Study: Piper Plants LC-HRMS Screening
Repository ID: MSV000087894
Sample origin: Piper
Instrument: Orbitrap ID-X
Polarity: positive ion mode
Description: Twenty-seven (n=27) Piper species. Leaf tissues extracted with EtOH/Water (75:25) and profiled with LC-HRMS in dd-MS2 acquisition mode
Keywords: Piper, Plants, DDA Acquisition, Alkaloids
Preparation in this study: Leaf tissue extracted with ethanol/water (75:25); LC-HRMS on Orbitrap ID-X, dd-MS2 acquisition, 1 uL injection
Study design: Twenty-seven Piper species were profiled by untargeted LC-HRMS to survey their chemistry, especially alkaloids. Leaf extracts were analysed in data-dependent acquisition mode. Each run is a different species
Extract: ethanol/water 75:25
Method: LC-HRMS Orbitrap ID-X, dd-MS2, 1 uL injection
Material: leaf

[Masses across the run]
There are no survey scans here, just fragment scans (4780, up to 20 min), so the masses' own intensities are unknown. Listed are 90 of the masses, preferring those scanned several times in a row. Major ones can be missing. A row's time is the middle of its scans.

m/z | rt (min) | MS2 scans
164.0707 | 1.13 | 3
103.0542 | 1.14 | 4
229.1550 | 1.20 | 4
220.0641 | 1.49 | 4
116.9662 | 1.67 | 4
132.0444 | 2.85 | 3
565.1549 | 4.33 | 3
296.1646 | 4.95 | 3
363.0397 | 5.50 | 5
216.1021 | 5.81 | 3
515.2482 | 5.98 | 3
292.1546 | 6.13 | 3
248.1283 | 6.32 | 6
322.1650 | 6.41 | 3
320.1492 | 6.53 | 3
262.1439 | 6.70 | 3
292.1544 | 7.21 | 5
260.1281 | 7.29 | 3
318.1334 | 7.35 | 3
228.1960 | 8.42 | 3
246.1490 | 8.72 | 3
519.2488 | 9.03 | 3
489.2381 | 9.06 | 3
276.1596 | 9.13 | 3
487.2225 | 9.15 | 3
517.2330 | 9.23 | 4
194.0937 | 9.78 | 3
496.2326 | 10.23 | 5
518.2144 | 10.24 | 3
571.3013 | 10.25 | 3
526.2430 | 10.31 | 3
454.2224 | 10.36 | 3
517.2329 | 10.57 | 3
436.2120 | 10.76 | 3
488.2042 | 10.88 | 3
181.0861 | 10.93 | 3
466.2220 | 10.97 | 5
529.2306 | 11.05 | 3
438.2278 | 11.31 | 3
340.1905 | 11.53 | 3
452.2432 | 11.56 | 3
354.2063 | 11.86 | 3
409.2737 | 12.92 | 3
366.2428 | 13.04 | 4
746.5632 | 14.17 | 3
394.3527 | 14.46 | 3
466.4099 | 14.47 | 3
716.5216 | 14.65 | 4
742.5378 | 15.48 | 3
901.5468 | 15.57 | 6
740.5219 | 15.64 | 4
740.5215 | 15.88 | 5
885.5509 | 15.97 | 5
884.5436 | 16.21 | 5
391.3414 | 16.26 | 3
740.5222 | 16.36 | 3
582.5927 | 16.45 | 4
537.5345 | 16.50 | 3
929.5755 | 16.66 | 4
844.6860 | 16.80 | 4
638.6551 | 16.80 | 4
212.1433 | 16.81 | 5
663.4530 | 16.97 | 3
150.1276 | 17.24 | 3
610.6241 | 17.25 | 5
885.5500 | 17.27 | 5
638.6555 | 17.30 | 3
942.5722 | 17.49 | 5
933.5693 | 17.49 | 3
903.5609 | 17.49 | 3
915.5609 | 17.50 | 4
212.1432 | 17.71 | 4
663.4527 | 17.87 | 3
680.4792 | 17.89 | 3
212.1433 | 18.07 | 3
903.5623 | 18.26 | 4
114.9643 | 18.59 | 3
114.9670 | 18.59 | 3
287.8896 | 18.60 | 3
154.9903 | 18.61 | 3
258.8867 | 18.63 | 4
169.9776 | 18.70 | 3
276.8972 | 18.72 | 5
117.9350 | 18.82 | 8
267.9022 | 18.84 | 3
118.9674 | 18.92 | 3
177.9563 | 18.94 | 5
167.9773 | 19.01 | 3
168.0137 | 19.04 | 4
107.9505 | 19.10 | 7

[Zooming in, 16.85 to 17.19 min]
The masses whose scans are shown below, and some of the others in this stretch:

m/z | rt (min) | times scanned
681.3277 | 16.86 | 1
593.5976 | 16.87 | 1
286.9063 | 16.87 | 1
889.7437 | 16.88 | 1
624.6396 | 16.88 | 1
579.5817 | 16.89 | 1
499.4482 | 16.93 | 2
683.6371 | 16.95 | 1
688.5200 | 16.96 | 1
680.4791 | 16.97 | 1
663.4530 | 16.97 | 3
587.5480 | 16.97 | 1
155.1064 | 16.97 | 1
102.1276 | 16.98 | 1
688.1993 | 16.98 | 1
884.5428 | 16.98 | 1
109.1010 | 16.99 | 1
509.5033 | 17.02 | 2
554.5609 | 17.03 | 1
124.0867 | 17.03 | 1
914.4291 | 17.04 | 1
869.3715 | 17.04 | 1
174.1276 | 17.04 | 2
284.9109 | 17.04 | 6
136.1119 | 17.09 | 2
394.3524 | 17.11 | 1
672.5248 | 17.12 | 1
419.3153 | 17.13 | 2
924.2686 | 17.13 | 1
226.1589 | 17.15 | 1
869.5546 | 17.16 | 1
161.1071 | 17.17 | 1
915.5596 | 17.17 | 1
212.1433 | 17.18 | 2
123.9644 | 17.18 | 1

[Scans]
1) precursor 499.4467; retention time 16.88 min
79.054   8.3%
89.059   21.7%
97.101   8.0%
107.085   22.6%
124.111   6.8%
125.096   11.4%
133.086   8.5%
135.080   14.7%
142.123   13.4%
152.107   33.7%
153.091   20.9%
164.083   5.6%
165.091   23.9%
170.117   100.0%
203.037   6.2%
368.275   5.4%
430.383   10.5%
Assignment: The ion is best explained as C29H59N2O4+.
Annotated peaks:
- 79.054: C6H7+
- 97.101: C7H13+
- 107.085: C8H11+
- 124.111: C8H14N+
- 125.096: C8H13O+
- 135.080: C9H11O+
- 142.123: C8H16NO+
- 152.107: C9H14NO+
- 153.091: C9H13O2+
- 165.091: C10H13O2+
- 170.117: C9H16NO2+

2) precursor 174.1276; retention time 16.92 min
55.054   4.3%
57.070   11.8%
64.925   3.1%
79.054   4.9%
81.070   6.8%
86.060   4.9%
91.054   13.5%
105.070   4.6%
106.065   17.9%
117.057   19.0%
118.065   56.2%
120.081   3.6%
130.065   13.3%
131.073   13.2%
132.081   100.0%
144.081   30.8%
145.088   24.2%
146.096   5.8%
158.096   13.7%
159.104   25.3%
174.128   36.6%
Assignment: Level 2: 2,2,4-Trimethyl-1,2-dihydroquinoline | C12H15N | [M+H]+ | C1(C)=CC(C)(C)Nc2ccccc21.
Annotated peaks:
- 57.070: C4H9+
- 79.054: C6H7+
- 91.054: C7H7+
- 105.070: C8H9+
- 106.065: C7H8N+
- 117.057: C8H7N+•
- 118.065: C8H8N+
- 120.081: C8H10N+
- 130.065: C9H8N+
- 131.073: C9H9N+•
- 132.081: C9H10N+
- 144.081: C10H10N+
- 145.088: C10H11N+•
- 146.096: C10H12N+
- 158.096: C11H12N+
- 159.104: C11H13N+•
- 174.128: C12H16N+ precursor

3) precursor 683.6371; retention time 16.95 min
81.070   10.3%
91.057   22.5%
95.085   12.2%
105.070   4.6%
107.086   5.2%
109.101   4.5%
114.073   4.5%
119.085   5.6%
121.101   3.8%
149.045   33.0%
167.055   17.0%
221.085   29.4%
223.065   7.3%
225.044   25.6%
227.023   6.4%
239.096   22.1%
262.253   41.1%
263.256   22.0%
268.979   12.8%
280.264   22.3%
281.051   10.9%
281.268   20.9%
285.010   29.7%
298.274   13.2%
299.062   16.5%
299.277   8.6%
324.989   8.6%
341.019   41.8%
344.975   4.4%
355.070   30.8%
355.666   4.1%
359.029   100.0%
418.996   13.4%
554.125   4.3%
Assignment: By mass alone: 119.085 C9H11+, 95.085 C7H11+, 81.070 C6H9+.

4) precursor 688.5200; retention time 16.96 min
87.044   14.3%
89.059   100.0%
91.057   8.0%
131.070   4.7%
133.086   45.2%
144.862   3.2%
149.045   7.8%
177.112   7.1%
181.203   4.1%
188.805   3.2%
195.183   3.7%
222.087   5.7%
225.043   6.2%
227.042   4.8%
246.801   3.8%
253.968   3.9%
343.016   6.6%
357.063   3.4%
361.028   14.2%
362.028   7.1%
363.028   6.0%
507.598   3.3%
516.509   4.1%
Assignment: Tentatively CCCCCCCCCCCCOCCOCCOCCOCCOCCOCCOCCOCCOCCOCCOCCO or a related isomer (C34H70O12, [M+NH4]+). Class: Organooxygen compounds.
Annotated peaks:
- 87.044: C4H7O2+
- 89.059: C4H9O2+
- 131.070: C6H11O3+
- 133.086: C6H13O3+
- 149.045: C5H9O5+
- 177.112: C8H17O4+
Structure candidates for C34H70O12 [M+NH4]+, most likely first:
- CCCCCCCCCCCCOCCOCCOCCOCCOCCOCCOCCOCCOCCOCCOCCO: 49%
- none of these: 51%

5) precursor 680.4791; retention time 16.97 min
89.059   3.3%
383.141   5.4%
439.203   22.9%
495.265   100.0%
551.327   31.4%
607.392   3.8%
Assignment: Tentatively Tris(2,4-di-tert-butylphenyl)phosphate, CC(C)(C)c1ccc(OP(=O)(Oc2ccc(C(C)(C)C)cc2C(C)(C)C)Oc2ccc(C(C)(C)C)cc2C(C)(C)C)c(C(C)(C)C)c1 or a related isomer (C42H63O4P, [M+NH4]+).
Annotated peaks:
- 383.141: C22H24O4P+
- 439.203: C26H32O4P+
- 495.265: C30H40O4P+
- 551.327: C34H48O4P+
Structure candidates for C42H63O4P [M+NH4]+, most likely first:
- Tris(2,4-di-tert-butylphenyl)phosphate, CC(C)(C)c1ccc(OP(=O)(Oc2ccc(C(C)(C)C)cc2C(C)(C)C)Oc2ccc(C(C)(C)C)cc2C(C)(C)C)c(C(C)(C)C)c1: 46%
- tris(3,5-ditert-butylphenyl) phosphate, CC(C)(C)c1cc(OP(=O)(Oc2cc(C(C)(C)C)cc(C(C)(C)C)c2)Oc2cc(C(C)(C)C)cc(C(C)(C)C)c2)cc(C(C)(C)C)c1: 3%
- none of these: 51%

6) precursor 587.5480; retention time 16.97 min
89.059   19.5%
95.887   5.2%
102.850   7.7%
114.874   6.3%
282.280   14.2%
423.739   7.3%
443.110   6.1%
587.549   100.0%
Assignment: Composition C36H72N2NaO2+; not identified further. Another ion of the same compound would help confirm this.

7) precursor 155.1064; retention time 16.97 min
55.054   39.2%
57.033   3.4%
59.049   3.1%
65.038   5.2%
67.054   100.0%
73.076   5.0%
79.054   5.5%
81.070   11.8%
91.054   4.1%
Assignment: Composition C9H15O2+; not identified further.
Annotated peaks:
- 55.054: C4H7+
- 65.038: C5H5+
- 67.054: C5H7+
- 79.054: C6H7+
- 81.070: C6H9+
- 91.054: C7H7+

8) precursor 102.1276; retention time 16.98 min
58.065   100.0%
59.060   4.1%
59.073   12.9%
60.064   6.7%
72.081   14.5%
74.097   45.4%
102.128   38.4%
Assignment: [M+H]+ of C6H15N, probably Triethylamine, CCN(CC)CC. Class: Organonitrogen compounds.
Annotated peaks:
- 58.065: C3H8N+
- 72.081: C4H10N+
- 74.097: C4H12N+
- 102.128: C6H16N+ precursor
Structure candidates for C6H15N [M+H]+, most likely first:
- Triethylamine, CCN(CC)CC: 81%
- none of these: 19%

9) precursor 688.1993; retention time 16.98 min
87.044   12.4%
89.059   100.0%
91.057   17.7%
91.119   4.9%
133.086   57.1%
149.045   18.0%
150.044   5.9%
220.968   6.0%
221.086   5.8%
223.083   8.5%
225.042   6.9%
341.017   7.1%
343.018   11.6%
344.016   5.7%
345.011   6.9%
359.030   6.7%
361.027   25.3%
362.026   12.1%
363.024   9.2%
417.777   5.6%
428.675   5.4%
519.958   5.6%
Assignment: By mass alone: 133.086 C6H13O3+, 89.059 C4H9O2+, 87.044 C4H7O2+.

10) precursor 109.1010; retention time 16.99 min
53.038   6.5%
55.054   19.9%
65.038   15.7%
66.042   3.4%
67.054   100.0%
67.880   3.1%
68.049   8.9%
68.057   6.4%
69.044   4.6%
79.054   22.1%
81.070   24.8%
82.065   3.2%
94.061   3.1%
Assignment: Composition C8H13+; not identified further.
Annotated peaks:
- 53.038: C4H5+
- 55.054: C4H7+
- 65.038: C5H5+
- 67.054: C5H7+
- 79.054: C6H7+
- 81.070: C6H9+

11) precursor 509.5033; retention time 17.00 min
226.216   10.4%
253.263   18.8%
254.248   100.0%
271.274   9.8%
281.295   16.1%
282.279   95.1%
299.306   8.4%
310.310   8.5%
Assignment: Ion C32H65N2O2+, likely [M+H]+ of C32H64N2O2; structure open. Class: Fatty Acyls.
Annotated peaks:
- 226.216: C14H28NO+
- 253.263: C16H33N2+
- 254.248: C16H32NO+
- 271.274: C16H35N2O+
- 281.295: C18H37N2+
- 282.279: C18H36NO+
- 299.306: C18H39N2O+
- 310.310: C20H40NO+
Structure candidates for C32H64N2O2 [M+H]+, most likely first:
- N-[2-(tetradecanoylamino)ethyl]hexadecanamide, CCCCCCCCCCCCCCCC(=O)NCCNC(=O)CCCCCCCCCCCCC: 50%
- none of these: 50%

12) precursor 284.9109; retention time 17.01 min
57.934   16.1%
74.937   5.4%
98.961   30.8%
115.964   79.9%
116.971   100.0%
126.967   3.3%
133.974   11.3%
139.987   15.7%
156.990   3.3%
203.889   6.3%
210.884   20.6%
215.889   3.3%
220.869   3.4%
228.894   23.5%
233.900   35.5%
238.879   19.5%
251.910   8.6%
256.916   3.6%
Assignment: Likely inorganic or metal-containing ion.

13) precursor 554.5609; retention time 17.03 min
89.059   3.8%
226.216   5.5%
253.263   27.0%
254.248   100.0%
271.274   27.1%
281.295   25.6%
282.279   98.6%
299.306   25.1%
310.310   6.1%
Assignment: Candidate ion formulas, none certain: C34H72N3O2+ 0.16.

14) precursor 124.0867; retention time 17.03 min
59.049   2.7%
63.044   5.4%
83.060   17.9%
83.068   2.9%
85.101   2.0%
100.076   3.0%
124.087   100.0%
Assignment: Ion formula probably C6H10N3+.
Annotated peaks:
- 83.060: C4H7N2+
- 124.087: C6H10N3+ precursor

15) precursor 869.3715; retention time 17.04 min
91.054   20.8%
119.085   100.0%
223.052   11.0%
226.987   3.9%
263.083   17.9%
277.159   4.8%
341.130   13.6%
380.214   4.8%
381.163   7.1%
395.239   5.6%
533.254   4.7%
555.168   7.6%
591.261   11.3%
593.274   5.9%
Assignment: Ion C53H59O7P2+, likely [M+H]+ of C53H58O7P2; structure open.
Annotated peaks:
- 91.054: C7H7+
- 119.085: C9H11+
- 223.052: C11H12O3P+
- 263.083: C14H16O3P+
- 277.159: C20H21O+
- 341.130: C20H22O3P+
- 381.163: C30H21+
- 555.168: C29H33O7P2+
- 591.261: C31H45O7P2+
Structure candidates for C53H58O7P2 [M+H]+, most likely first:
- CC(C)(c1ccccc1)c1ccc(OP2OCC3(CO2)COP(=O)(Oc2ccc(C(C)(C)c4ccccc4)cc2C(C)(C)c2ccccc2)OC3)c(C(C)(C)c2ccccc2)c1 (in silico): 15%
- none of these: 85%

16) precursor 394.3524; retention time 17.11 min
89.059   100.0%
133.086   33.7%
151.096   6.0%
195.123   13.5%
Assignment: Ion C21H48NO5+, likely [M+NH4]+ of C21H44O5; structure open. Class: Organooxygen compounds.
Annotated peaks:
- 151.096: C6H15O4+
- 195.123: C8H19O5+
Structure candidates for C21H44O5 [M+NH4]+, most likely first:
- 2-[2-[2-(2-tridecoxyethoxy)ethoxy]ethoxy]ethanol, CCCCCCCCCCCCCOCCOCCOCCOCCO: 13%
- 2-[2-[2-(2-tridecan-7-yloxyethoxy)ethoxy]ethoxy]ethanol, CCCCCCC(CCCCCC)OCCOCCOCCOCCO: 6%
- CCCCCCCCCCCC(C)OCCOCCOCCOCCO (in silico): 4%
- none of these: 77%

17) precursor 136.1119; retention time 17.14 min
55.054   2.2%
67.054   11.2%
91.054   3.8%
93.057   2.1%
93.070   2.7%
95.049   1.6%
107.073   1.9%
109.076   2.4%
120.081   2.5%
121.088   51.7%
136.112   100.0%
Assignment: Composition C9H14N+; not identified further.
Annotated peaks:
- 55.054: C4H7+
- 67.054: C5H7+
- 91.054: C7H7+
- 93.070: C7H9+
- 120.081: C8H10N+
- 121.088: C8H11N+•
- 136.112: C9H14N+ precursor

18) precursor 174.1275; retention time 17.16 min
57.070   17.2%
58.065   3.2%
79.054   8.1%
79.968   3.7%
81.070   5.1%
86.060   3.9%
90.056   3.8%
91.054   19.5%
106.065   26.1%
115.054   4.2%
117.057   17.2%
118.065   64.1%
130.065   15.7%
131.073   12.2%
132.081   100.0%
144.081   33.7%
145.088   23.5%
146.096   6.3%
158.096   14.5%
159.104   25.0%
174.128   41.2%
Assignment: Level 2: 2,2,4-Trimethyl-1,2-dihydroquinoline | C12H15N | [M+H]+ | CC1=CC(C)(C)Nc2ccccc21.
Annotated peaks:
- 57.070: C4H9+
- 79.054: C6H7+
- 91.054: C7H7+
- 106.065: C7H8N+
- 115.054: C9H7+
- 117.057: C8H7N+•
- 118.065: C8H8N+
- 130.065: C9H8N+
- 131.073: C9H9N+•
- 132.081: C9H10N+
- 144.081: C10H10N+
- 145.088: C10H11N+•
- 146.096: C10H12N+
- 158.096: C11H12N+
- 159.104: C11H13N+•
- 174.128: C12H16N+ precursor

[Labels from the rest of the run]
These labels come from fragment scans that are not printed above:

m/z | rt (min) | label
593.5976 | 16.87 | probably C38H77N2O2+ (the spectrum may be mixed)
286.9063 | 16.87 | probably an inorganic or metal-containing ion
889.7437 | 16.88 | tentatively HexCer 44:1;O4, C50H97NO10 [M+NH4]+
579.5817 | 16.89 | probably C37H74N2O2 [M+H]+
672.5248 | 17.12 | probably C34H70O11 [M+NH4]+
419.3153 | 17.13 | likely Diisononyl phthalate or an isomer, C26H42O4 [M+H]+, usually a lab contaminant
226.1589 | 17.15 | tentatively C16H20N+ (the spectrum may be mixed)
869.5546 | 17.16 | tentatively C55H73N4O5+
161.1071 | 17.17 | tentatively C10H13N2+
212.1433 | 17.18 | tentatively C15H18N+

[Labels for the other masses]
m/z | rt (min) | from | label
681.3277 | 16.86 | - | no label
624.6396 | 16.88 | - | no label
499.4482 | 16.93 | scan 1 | C29H59N2O4+
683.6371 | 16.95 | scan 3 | no label
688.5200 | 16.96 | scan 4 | tentatively CCCCCCCCCCCCOCCOCCOCCOCCOCCOCCOCCOCCOCCOCCOCCO or an isomer, C34H70O12 [M+NH4]+, usually a lab contaminant
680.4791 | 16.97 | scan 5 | tentatively Tris(2,4-di-tert-butylphenyl)phosphate or an isomer, C42H63O4P [M+NH4]+, usually a lab contaminant
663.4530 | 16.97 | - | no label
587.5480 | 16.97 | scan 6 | probably C36H72N2NaO2+
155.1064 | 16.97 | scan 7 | C9H15O2+
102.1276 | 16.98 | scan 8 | likely Triethylamine, C6H15N [M+H]+, usually a lab contaminant
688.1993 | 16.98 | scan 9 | no label
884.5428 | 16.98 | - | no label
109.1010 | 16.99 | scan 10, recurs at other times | C8H13+ (perhaps background, or a peak's tail)
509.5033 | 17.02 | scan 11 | probably C32H64N2O2 [M+H]+
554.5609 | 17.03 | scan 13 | no label
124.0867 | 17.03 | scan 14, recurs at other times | tentatively C6H10N3+ (perhaps background, or a peak's tail)
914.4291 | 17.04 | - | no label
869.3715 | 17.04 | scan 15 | probably C53H58O7P2 [M+H]+
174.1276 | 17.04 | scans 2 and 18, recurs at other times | putatively 2,2,4-Trimethyl-1,2-dihydroquinoline, C12H15N [M+H]+, usually a lab contaminant (perhaps background, or a peak's tail)
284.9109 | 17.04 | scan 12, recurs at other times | probably an inorganic or metal-containing ion (perhaps background, or a peak's tail)
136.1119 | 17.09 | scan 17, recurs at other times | C9H14N+ (perhaps background, or a peak's tail)
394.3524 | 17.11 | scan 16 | probably C21H44O5 [M+NH4]+, in a PEG-type series, so probably a contaminant
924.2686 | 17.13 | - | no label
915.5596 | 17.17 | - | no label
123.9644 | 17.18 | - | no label